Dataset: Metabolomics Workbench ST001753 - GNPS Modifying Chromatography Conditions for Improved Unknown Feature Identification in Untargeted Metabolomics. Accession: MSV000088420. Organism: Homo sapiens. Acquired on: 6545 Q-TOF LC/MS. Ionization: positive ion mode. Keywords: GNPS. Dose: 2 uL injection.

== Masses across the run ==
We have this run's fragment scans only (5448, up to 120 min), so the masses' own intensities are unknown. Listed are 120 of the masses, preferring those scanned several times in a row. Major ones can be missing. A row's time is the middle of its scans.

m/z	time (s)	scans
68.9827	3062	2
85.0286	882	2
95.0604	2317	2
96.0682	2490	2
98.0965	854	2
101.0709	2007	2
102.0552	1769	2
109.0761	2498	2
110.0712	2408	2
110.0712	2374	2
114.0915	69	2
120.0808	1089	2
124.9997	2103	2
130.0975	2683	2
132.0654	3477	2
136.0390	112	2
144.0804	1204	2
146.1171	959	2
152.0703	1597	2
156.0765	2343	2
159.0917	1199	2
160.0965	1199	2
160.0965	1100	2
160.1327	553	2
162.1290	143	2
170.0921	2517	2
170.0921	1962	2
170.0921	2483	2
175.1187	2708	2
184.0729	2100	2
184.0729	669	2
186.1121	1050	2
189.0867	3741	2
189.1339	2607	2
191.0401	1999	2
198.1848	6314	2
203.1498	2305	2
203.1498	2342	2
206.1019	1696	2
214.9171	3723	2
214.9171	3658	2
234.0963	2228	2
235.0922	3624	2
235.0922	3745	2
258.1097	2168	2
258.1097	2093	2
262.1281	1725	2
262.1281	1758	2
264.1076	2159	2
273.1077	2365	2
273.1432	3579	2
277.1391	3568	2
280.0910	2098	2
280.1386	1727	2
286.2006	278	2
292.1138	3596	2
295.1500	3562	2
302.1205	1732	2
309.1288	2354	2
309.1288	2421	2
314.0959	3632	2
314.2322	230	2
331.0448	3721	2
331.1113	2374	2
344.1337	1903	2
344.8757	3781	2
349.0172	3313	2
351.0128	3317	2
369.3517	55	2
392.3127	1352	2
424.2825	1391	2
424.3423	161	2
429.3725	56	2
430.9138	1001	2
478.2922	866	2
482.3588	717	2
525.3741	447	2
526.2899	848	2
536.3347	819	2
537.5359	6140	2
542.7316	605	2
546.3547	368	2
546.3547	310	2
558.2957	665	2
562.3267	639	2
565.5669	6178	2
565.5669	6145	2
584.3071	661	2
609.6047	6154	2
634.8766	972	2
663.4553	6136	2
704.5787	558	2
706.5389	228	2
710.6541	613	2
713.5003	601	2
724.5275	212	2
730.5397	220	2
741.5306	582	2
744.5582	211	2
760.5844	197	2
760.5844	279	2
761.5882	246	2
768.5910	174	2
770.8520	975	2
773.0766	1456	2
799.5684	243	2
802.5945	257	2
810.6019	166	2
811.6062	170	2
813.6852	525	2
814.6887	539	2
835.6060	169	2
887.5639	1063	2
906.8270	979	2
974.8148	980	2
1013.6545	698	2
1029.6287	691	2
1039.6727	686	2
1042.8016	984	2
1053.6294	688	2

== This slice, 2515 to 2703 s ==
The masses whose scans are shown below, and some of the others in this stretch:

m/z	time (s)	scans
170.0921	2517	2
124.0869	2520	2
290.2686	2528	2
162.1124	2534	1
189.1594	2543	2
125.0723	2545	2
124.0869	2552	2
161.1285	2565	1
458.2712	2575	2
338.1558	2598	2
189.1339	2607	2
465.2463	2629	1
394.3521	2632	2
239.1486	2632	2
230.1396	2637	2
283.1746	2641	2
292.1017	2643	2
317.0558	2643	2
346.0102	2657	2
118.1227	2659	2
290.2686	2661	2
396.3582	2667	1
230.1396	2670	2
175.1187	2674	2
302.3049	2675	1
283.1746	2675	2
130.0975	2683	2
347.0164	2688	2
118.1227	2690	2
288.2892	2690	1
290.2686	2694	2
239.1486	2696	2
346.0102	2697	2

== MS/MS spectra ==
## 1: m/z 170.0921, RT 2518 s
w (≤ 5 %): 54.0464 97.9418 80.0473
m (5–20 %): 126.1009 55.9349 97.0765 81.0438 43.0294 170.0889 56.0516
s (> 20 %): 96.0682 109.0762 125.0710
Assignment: Tentative: 3-methylhistidine (C7H11N3O2, [M+H]+), Cn1cncc1CC(N)C(=O)O, or a close isomer. The isomer 1-Methyl-L-histidine (Cn1cnc(CC(N)C(=O)O)c1) fits about as well.
Peak formulas, by exact mass: 125.0710 C6H9N2O+ (loss of CH3NO); 109.0762 C6H9N2+ (loss of CH3NO2); 97.0765 C5H9N2+ (loss of C2H3NO2); 81.0438 C4H5N2+ (loss of C3H7NO2)

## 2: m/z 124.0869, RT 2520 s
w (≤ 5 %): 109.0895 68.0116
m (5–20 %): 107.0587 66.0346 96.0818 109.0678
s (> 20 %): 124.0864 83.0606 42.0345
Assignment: Ion formula C6H10N3+; adduct and structure open. Estimated probability 1.00.
Peak formulas, by exact mass: 124.0864 C6H10N3+ (precursor); 83.0606 C4H7N2+ (loss of C2H3N); 66.0346 C4H4N+ (loss of C2H6N2); 42.0345 C2H4N+ (loss of C4H6N2)

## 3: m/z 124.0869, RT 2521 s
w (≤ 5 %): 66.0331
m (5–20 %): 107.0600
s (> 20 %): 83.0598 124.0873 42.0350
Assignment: Ion formula C6H10N3+; adduct and structure open. Estimated probability 1.00.
Peak formulas, by exact mass: 124.0873 C6H10N3+ (precursor); 107.0600 C6H7N2+ (loss of NH3); 83.0598 C4H7N2+ (loss of C2H3N)

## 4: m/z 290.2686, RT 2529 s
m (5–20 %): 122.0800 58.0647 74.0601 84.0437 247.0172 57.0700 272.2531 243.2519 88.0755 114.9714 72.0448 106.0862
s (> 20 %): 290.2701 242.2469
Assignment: Ion formula C16H36NO3+; adduct and structure open. Estimated probability 0.98.
Peak formulas, by exact mass: 290.2701 C16H36NO3+ (precursor); 242.2469 C15H32NO+ (loss of CH4O2); 122.0800 C4H12NO3+ (loss of C12H24); 106.0862 C4H12NO2+ (loss of C12H24O); 88.0755 C4H10NO+; 84.0437 C4H6NO+; 74.0601 C3H8NO+; 72.0448 C3H6NO+; 58.0647 C3H8N+; 57.0700 C4H9+

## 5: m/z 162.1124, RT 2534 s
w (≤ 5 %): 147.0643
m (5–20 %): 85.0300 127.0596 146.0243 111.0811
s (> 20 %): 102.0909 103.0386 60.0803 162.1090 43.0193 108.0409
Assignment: Ion formula C7H16NO3+; adduct and structure open. Estimated probability 1.00.
Peak formulas, by exact mass: 103.0386 C4H7O3+ (loss of C3H9N); 102.0909 C5H12NO+ (loss of C2H4O2); 60.0803 C3H10N+ (loss of C4H6O3)

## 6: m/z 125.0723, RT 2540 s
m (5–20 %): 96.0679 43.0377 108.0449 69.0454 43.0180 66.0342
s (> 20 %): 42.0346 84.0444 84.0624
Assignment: Ion formula C6H9N2O+; adduct and structure open. Estimated probability 0.91.
Peak formulas, by exact mass: 108.0449 C6H6NO+ (loss of NH3); 84.0444 C4H6NO+ (loss of C2H3N); 69.0454 C3H5N2+ (loss of C3H4O); 66.0342 C4H4N+ (loss of C2H5NO); 43.0180 C2H3O+ (loss of C4H6N2); 42.0346 C2H4N+ (loss of C4H5NO)

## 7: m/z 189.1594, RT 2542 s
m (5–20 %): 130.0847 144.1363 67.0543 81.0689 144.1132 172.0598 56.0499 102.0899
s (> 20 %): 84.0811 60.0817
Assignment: C9H20N2O2, seen as [M+H]+. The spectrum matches Nepsilon,nepsilon,nepsilon-trimethyllysine, C[N+](C)(C)CCCCC(N)C(=O)[O-] (MSI level 2).
Peak formulas, by exact mass: 84.0811 C5H10N+ (loss of C4H11NO2); 67.0543 C5H7+; 56.0499 C3H6N+ (loss of C6H15NO2)

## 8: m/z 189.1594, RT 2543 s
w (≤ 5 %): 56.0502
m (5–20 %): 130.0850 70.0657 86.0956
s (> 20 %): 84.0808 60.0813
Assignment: Putatively Nepsilon,nepsilon,nepsilon-trimethyllysine (C9H20N2O2, [M+H]+): C[N+](C)(C)CCCCC(N)C(=O)[O-].
Peak formulas, by exact mass: 130.0850 C6H12NO2+ (loss of C3H9N); 86.0956 C5H12N+ (loss of C4H9NO2); 84.0808 C5H10N+ (loss of C4H11NO2); 60.0813 C3H10N+ protonated trimethylamine; 56.0502 C3H6N+ (loss of C6H15NO2)

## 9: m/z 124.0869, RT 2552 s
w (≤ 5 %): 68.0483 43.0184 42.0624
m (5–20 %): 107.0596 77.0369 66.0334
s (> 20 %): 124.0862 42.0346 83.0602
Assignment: Ion formula C6H10N3+; adduct and structure open. Estimated probability 1.00.
Peak formulas, by exact mass: 124.0862 C6H10N3+ (precursor); 107.0596 C6H7N2+ (loss of NH3); 83.0602 C4H7N2+ (loss of C2H3N); 66.0334 C4H4N+ (loss of C2H6N2); 42.0346 C2H4N+ (loss of C4H6N2)

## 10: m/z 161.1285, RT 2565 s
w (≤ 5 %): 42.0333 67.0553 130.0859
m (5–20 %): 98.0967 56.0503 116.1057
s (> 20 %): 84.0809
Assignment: Ion formula C7H17N2O2+; adduct and structure open. Estimated probability 1.00.
Peak formulas, by exact mass: 98.0967 C6H12N+ (loss of CH5NO2); 84.0809 C5H10N+ (loss of C2H7NO2); 56.0503 C3H6N+ (loss of C4H11NO2); 42.0333 C2H4N+ (loss of C5H13NO2)

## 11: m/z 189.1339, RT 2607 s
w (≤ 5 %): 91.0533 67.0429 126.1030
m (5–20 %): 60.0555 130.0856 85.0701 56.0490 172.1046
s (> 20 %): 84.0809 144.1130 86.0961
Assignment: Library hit: Homoarginine; C7H16N4O2; [M+H]+; N=C(N)NCCCCC(N)C(=O)O.
Peak formulas, by exact mass: 144.1130 C6H14N3O+ (loss of CH3NO); 130.0856 C6H12NO2+ (loss of CH5N3); 126.1030 C6H12N3+ (loss of CH5NO2); 86.0961 C5H12N+ (loss of C2H5N3O2); 84.0809 C5H10N+ (loss of C2H7N3O2); 56.0490 C3H6N+ (loss of C4H11N3O2)

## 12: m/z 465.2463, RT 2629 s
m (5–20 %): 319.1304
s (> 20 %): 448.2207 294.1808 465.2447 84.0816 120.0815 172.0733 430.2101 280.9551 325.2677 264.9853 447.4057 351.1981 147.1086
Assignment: Ion formula probably C21H33N6O6+. A better scan would help confirm this. Estimated probability 0.69.
Peak formulas, by exact mass: 465.2447 C21H33N6O6+ (precursor); 448.2207 C21H30N5O6+ (loss of NH3); 430.2101 C21H28N5O5+ (loss of H2O + NH3); 351.1981 C12H27N6O6+ (loss of C9H6); 319.1304 C19H17N3O2+•; 294.1808 C15H24N3O3+ (loss of C6H9N3O3); 120.0815 C8H10N+; 84.0816 C5H10N+

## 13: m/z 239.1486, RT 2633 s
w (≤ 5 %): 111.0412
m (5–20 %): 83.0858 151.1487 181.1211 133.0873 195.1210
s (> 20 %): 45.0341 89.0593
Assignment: Likely pentaethylene glycol, OCCOCCOCCOCCOCCO or a close isomer (C10H22O6, [M+H]+). Estimated probability 0.78. Class: Organooxygen compounds.
Chance of each structure for C10H22O6 [M+H]+: pentaethylene glycol, OCCOCCOCCOCCOCCO, p=0.37; other, p=0.63
Peak formulas, by exact mass: 89.0593 C4H9O2+ (loss of C6H14O4); 83.0858 C6H11+; 45.0341 C2H5O+ (loss of C8H18O5)

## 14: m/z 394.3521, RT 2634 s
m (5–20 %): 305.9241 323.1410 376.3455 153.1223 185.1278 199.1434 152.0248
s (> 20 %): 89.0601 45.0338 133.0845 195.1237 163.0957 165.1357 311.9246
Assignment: Ion formula C21H48NO5+; adduct and structure open. A better scan would help confirm this.

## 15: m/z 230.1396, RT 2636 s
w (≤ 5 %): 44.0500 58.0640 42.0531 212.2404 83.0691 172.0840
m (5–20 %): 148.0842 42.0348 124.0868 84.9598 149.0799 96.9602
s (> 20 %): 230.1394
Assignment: Ion formula C12H16N5+; adduct and structure open. A better scan would help confirm this.

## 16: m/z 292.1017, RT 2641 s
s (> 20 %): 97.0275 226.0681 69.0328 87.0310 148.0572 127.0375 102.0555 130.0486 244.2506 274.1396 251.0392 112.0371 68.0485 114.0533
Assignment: Ion formula probably C11H18NO8+. Estimated probability 0.80.
Chance of each structure for C11H17NO8 [M+H]+: Sarmentosin epoxide, N#CC1(CO)OC1COC1OC(CO)C(O)C(O)C1O, p=0.15; other, p=0.85
Peak formulas, by exact mass: 130.0486 C5H8NO3+ (loss of C6H10O5); 102.0555 C4H8NO2+ (loss of C7H10O6); 97.0275 C5H5O2+ (loss of C6H13NO6); 69.0328 C4H5O+; 68.0485 C4H6N+

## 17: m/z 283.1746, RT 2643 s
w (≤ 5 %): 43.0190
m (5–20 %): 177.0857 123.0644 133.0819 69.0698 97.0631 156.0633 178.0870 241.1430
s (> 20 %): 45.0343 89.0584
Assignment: [M+H]+ of C12H26O7; best candidate, uncertain: Hexaethylene glycol, OCCOCCOCCOCCOCCOCCO. A better scan would help confirm this. Estimated probability 0.56.
Chance of each structure for C12H26O7 [M+H]+: Hexaethylene glycol, OCCOCCOCCOCCOCCOCCO, p=0.56; other, p=0.44
Peak formulas, by exact mass: 123.0644 C4H11O4+ (loss of C8H16O3); 69.0698 C5H9+; 45.0343 C2H5O+

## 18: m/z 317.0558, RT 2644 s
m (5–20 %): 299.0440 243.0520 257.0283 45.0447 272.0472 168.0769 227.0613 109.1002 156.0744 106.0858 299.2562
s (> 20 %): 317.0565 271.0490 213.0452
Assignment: Losses from the precursor: H2O to 299.0440, CH2O2 to 271.0490. Fragments with one fitting formula: 109.1002 C8H13+, 106.0858 C4H12NO2+. Tentative formulas, best first: C12H15Cl2N4O2+ 0.12. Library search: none.

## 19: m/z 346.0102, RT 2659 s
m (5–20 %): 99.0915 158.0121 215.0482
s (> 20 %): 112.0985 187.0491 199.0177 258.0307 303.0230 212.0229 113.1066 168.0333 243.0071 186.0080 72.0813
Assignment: Fragments with one fitting formula: 113.1066 C6H13N2+, 99.0915 C5H11N2+, 72.0813 C4H10N+. Formula: undetermined. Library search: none.

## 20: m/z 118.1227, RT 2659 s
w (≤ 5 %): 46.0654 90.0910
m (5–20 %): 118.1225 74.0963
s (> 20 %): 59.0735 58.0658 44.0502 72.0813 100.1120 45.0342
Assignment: Likely N,N-Diethylethanolamine, CCN(CC)CCO (C6H15NO, [M+H]+). Estimated probability 0.80.
Chance of each structure for C6H15NO [M+H]+: N,N-Diethylethanolamine, CCN(CC)CCO, p=0.80; other, p=0.20
Peak formulas, by exact mass: 118.1225 C6H16NO+ (precursor); 100.1120 C6H14N+ (loss of H2O); 74.0963 C4H12N+ (loss of C2H4O); 72.0813 C4H10N+ (loss of C2H6O); 58.0658 C3H8N+ (loss of C3H8O); 46.0654 C2H8N+ (loss of C4H8O); 45.0342 C2H5O+ (loss of C4H11N); 44.0502 C2H6N+ (loss of C4H10O)

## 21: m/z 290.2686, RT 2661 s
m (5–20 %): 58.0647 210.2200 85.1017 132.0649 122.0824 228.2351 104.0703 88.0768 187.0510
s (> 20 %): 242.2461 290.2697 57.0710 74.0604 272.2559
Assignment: Likely formula C16H35NO3 ([M+H]+, ion C16H36NO3+). Estimated probability 0.73. Class: Organonitrogen compounds.
Chance of each structure for C16H35NO3 [M+H]+: N,N-bis(2-hydroxyethyl)dodecan-1-amine oxide, CCCCCCCCCCCC[N+]([O-])(CCO)CCO, p=0.36; other, p=0.64
Peak formulas, by exact mass: 290.2697 C16H36NO3+ (precursor); 242.2461 C15H32NO+ (loss of CH4O2); 210.2200 C14H28N+; 104.0703 C4H10NO2+ (loss of C12H26O); 85.1017 C6H13+; 74.0604 C3H8NO+; 58.0647 C3H8N+

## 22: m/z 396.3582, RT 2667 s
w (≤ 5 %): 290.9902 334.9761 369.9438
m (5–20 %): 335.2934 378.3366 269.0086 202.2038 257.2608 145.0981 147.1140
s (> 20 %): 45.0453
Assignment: Tentative formulas, best first: C23H46N3O2+ 0.21. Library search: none.

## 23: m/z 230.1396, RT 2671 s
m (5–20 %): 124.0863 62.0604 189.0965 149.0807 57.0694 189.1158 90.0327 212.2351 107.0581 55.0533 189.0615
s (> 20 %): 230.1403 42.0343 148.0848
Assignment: Ion formula C12H16N5+; adduct and structure open. A better scan would help confirm this.

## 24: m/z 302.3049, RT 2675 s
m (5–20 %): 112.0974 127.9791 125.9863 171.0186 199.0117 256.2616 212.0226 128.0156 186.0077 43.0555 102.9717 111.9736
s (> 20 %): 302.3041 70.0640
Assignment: Ion formula probably C18H40NO2+.

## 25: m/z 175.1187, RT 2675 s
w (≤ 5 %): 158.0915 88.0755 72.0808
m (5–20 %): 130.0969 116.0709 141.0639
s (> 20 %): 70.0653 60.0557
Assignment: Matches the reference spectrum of Arginine. Formula C6H14N4O2, ion [M+H]+, structure NC(=N)NCCCC(N)C(=O)O.
Peak formulas, by exact mass: 158.0915 C6H12N3O2+ (loss of NH3); 130.0969 C5H12N3O+ (loss of CH3NO); 116.0709 C5H10NO2+ (loss of CH5N3); 72.0808 C4H10N+ (loss of C2H5N3O2); 70.0653 C4H8N+ (loss of C2H7N3O2)

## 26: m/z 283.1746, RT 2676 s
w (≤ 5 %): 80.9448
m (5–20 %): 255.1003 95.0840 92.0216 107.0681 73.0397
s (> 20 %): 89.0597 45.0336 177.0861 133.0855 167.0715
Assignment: Likely Hexaethylene glycol, OCCOCCOCCOCCOCCOCCO (C12H26O7, [M+H]+). A better scan would help confirm this. Estimated probability 0.79.
Chance of each structure for C12H26O7 [M+H]+: Hexaethylene glycol, OCCOCCOCCOCCOCCOCCO, p=0.79; other, p=0.21
Peak formulas, by exact mass: 133.0855 C6H13O3+ (loss of C6H14O4); 89.0597 C4H9O2+ (loss of C8H18O5); 45.0336 C2H5O+

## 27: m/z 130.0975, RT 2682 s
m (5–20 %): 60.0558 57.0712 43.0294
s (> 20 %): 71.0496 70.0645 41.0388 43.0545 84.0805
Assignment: Likely formula C5H11N3O ([M+H]+, ion C5H12N3O+). Estimated probability 0.94.
Chance of each structure: 4-guanidinobutanal, N=C(N)NCCCC=O as [M+H]+, p=0.34; 1-(diaminomethylidene)pyrrolidin-1-ium-2-ol, NC(N)=[N+]1CCCC1O as [M+H]+, p=0.11; other, p=0.55
Peak formulas, by exact mass: 71.0496 C4H7O+ (loss of CH5N3); 70.0645 C4H8N+ (loss of CH4N2O); 43.0545 C3H7+ (loss of C2H5N3O); 41.0388 C3H5+ (loss of C2H7N3O)

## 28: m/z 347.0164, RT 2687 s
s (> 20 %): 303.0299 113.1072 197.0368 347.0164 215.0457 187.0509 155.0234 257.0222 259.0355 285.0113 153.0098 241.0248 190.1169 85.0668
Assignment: Fragments with one fitting formula: 113.1072 C6H13N2+. Formula: undetermined. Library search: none.

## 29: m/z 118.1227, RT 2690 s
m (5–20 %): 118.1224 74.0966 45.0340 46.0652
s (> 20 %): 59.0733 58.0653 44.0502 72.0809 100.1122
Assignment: Likely N,N-Diethylethanolamine, CCN(CC)CCO (C6H15NO, [M+H]+). Estimated probability 0.80.
Chance of each structure for C6H15NO [M+H]+: N,N-Diethylethanolamine, CCN(CC)CCO, p=0.80; other, p=0.20
Peak formulas, by exact mass: 118.1224 C6H16NO+ (precursor); 100.1122 C6H14N+ (loss of H2O); 74.0966 C4H12N+ (loss of C2H4O); 72.0809 C4H10N+ (loss of C2H6O); 58.0653 C3H8N+ (loss of C3H8O); 46.0652 C2H8N+ (loss of C4H8O); 45.0340 C2H5O+ (loss of C4H11N); 44.0502 C2H6N+ (loss of C4H10O)

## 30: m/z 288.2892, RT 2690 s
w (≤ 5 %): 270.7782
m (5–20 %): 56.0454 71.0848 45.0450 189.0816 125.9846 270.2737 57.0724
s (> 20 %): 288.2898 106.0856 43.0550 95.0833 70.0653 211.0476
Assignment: Ion formula C17H38NO2+; adduct and structure open. Estimated probability 0.99.
Peak formulas, by exact mass: 288.2898 C17H38NO2+ (precursor); 106.0856 C4H12NO2+ (loss of C13H26); 71.0848 C5H11+; 70.0653 C4H8N+; 43.0550 C3H7+

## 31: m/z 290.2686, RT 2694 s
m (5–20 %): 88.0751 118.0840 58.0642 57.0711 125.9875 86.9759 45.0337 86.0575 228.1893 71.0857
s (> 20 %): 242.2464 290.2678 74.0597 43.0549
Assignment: Tentatively N,N-bis(2-hydroxyethyl)dodecan-1-amine oxide, CCCCCCCCCCCC[N+]([O-])(CCO)CCO or a related isomer (C16H35NO3, [M+H]+). Estimated probability 0.51.
Peak formulas, by exact mass: 290.2678 C16H36NO3+ (precursor); 242.2464 C15H32NO+ (loss of CH4O2); 88.0751 C4H10NO+; 74.0597 C3H8NO+; 71.0857 C5H11+; 58.0642 C3H8N+; 45.0337 C2H5O+; 43.0549 C3H7+

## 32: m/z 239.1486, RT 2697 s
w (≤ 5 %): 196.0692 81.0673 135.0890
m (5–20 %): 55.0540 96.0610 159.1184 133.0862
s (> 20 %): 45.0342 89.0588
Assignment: Likely pentaethylene glycol, OCCOCCOCCOCCOCCO or a close isomer (C10H22O6, [M+H]+). Estimated probability 0.77. Class: Organooxygen compounds.
Chance of each structure for C10H22O6 [M+H]+: pentaethylene glycol, OCCOCCOCCOCCOCCO, p=0.37; other, p=0.63
Peak formulas, by exact mass: 133.0862 C6H13O3+ (loss of C4H10O3); 89.0588 C4H9O2+ (loss of C6H14O4); 55.0540 C4H7+; 45.0342 C2H5O+ (loss of C8H18O5)

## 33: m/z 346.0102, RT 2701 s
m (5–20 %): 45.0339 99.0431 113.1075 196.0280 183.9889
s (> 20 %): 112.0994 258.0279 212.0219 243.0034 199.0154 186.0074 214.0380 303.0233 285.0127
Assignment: Fragments with one fitting formula: 113.1075 C6H13N2+, 45.0339 C2H5O+. Formula: undetermined. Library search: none.

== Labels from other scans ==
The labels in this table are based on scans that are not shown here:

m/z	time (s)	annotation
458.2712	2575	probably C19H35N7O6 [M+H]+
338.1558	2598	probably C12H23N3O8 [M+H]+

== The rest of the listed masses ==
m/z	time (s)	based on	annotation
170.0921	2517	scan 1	tentatively 3-methylhistidine or an isomer, C7H11N3O2 [M+H]+
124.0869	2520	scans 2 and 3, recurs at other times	C6H10N3+ (perhaps background, or a peak's tail)
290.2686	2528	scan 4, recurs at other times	C16H36NO3+ (perhaps background, or a peak's tail)
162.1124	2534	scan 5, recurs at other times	C7H16NO3+ (perhaps background, or a peak's tail)
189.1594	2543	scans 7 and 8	putatively Nepsilon,nepsilon,nepsilon-trimethyllysine, C9H20N2O2 [M+H]+
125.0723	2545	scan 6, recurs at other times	C6H9N2O+ (perhaps background, or a peak's tail)
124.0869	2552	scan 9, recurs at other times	C6H10N3+ (perhaps background, or a peak's tail)
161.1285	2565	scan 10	C7H17N2O2+
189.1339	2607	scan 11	putatively Homoarginine, C7H16N4O2 [M+H]+
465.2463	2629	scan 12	tentatively C21H33N6O6+
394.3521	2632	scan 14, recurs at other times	probably C21H48NO5+ (perhaps background, or a peak's tail)
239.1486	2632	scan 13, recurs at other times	likely pentaethylene glycol or an isomer, C10H22O6 [M+H]+, usually a lab contaminant (perhaps background, or a peak's tail)
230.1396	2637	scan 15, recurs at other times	probably C12H16N5+ (perhaps background, or a peak's tail)
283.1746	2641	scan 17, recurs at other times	tentatively Hexaethylene glycol, C12H26O7 [M+H]+, usually a lab contaminant (perhaps background, or a peak's tail)
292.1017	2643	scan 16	tentatively C11H18NO8+
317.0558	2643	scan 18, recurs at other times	unknown (perhaps background, or a peak's tail)
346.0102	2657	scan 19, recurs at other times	unknown (perhaps background, or a peak's tail)
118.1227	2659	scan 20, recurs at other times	likely N,N-Diethylethanolamine, C6H15NO [M+H]+, usually a lab contaminant (perhaps background, or a peak's tail)
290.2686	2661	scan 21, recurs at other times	probably C16H35NO3 [M+H]+ (perhaps background, or a peak's tail)
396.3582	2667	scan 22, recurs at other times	unknown (perhaps background, or a peak's tail)
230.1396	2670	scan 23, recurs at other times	probably C12H16N5+ (perhaps background, or a peak's tail)
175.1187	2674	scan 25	putatively Arginine, C6H14N4O2 [M+H]+
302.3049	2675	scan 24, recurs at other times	tentatively C18H40NO2+ (perhaps background, or a peak's tail)
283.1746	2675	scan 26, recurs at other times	likely Hexaethylene glycol, C12H26O7 [M+H]+, usually a lab contaminant (perhaps background, or a peak's tail)
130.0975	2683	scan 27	probably C5H11N3O [M+H]+
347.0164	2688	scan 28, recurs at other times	unknown (perhaps background, or a peak's tail)
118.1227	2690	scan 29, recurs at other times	likely N,N-Diethylethanolamine, C6H15NO [M+H]+, usually a lab contaminant (perhaps background, or a peak's tail)
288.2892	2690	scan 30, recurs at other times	C17H38NO2+ (perhaps background, or a peak's tail)
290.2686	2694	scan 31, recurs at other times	tentatively N,N-bis(2-hydroxyethyl)dodecan-1-amine oxide or an isomer, C16H35NO3 [M+H]+, usually a lab contaminant (perhaps background, or a peak's tail)
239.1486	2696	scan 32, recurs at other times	likely pentaethylene glycol or an isomer, C10H22O6 [M+H]+, usually a lab contaminant (perhaps background, or a peak's tail)
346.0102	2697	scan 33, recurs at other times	unknown (perhaps background, or a peak's tail)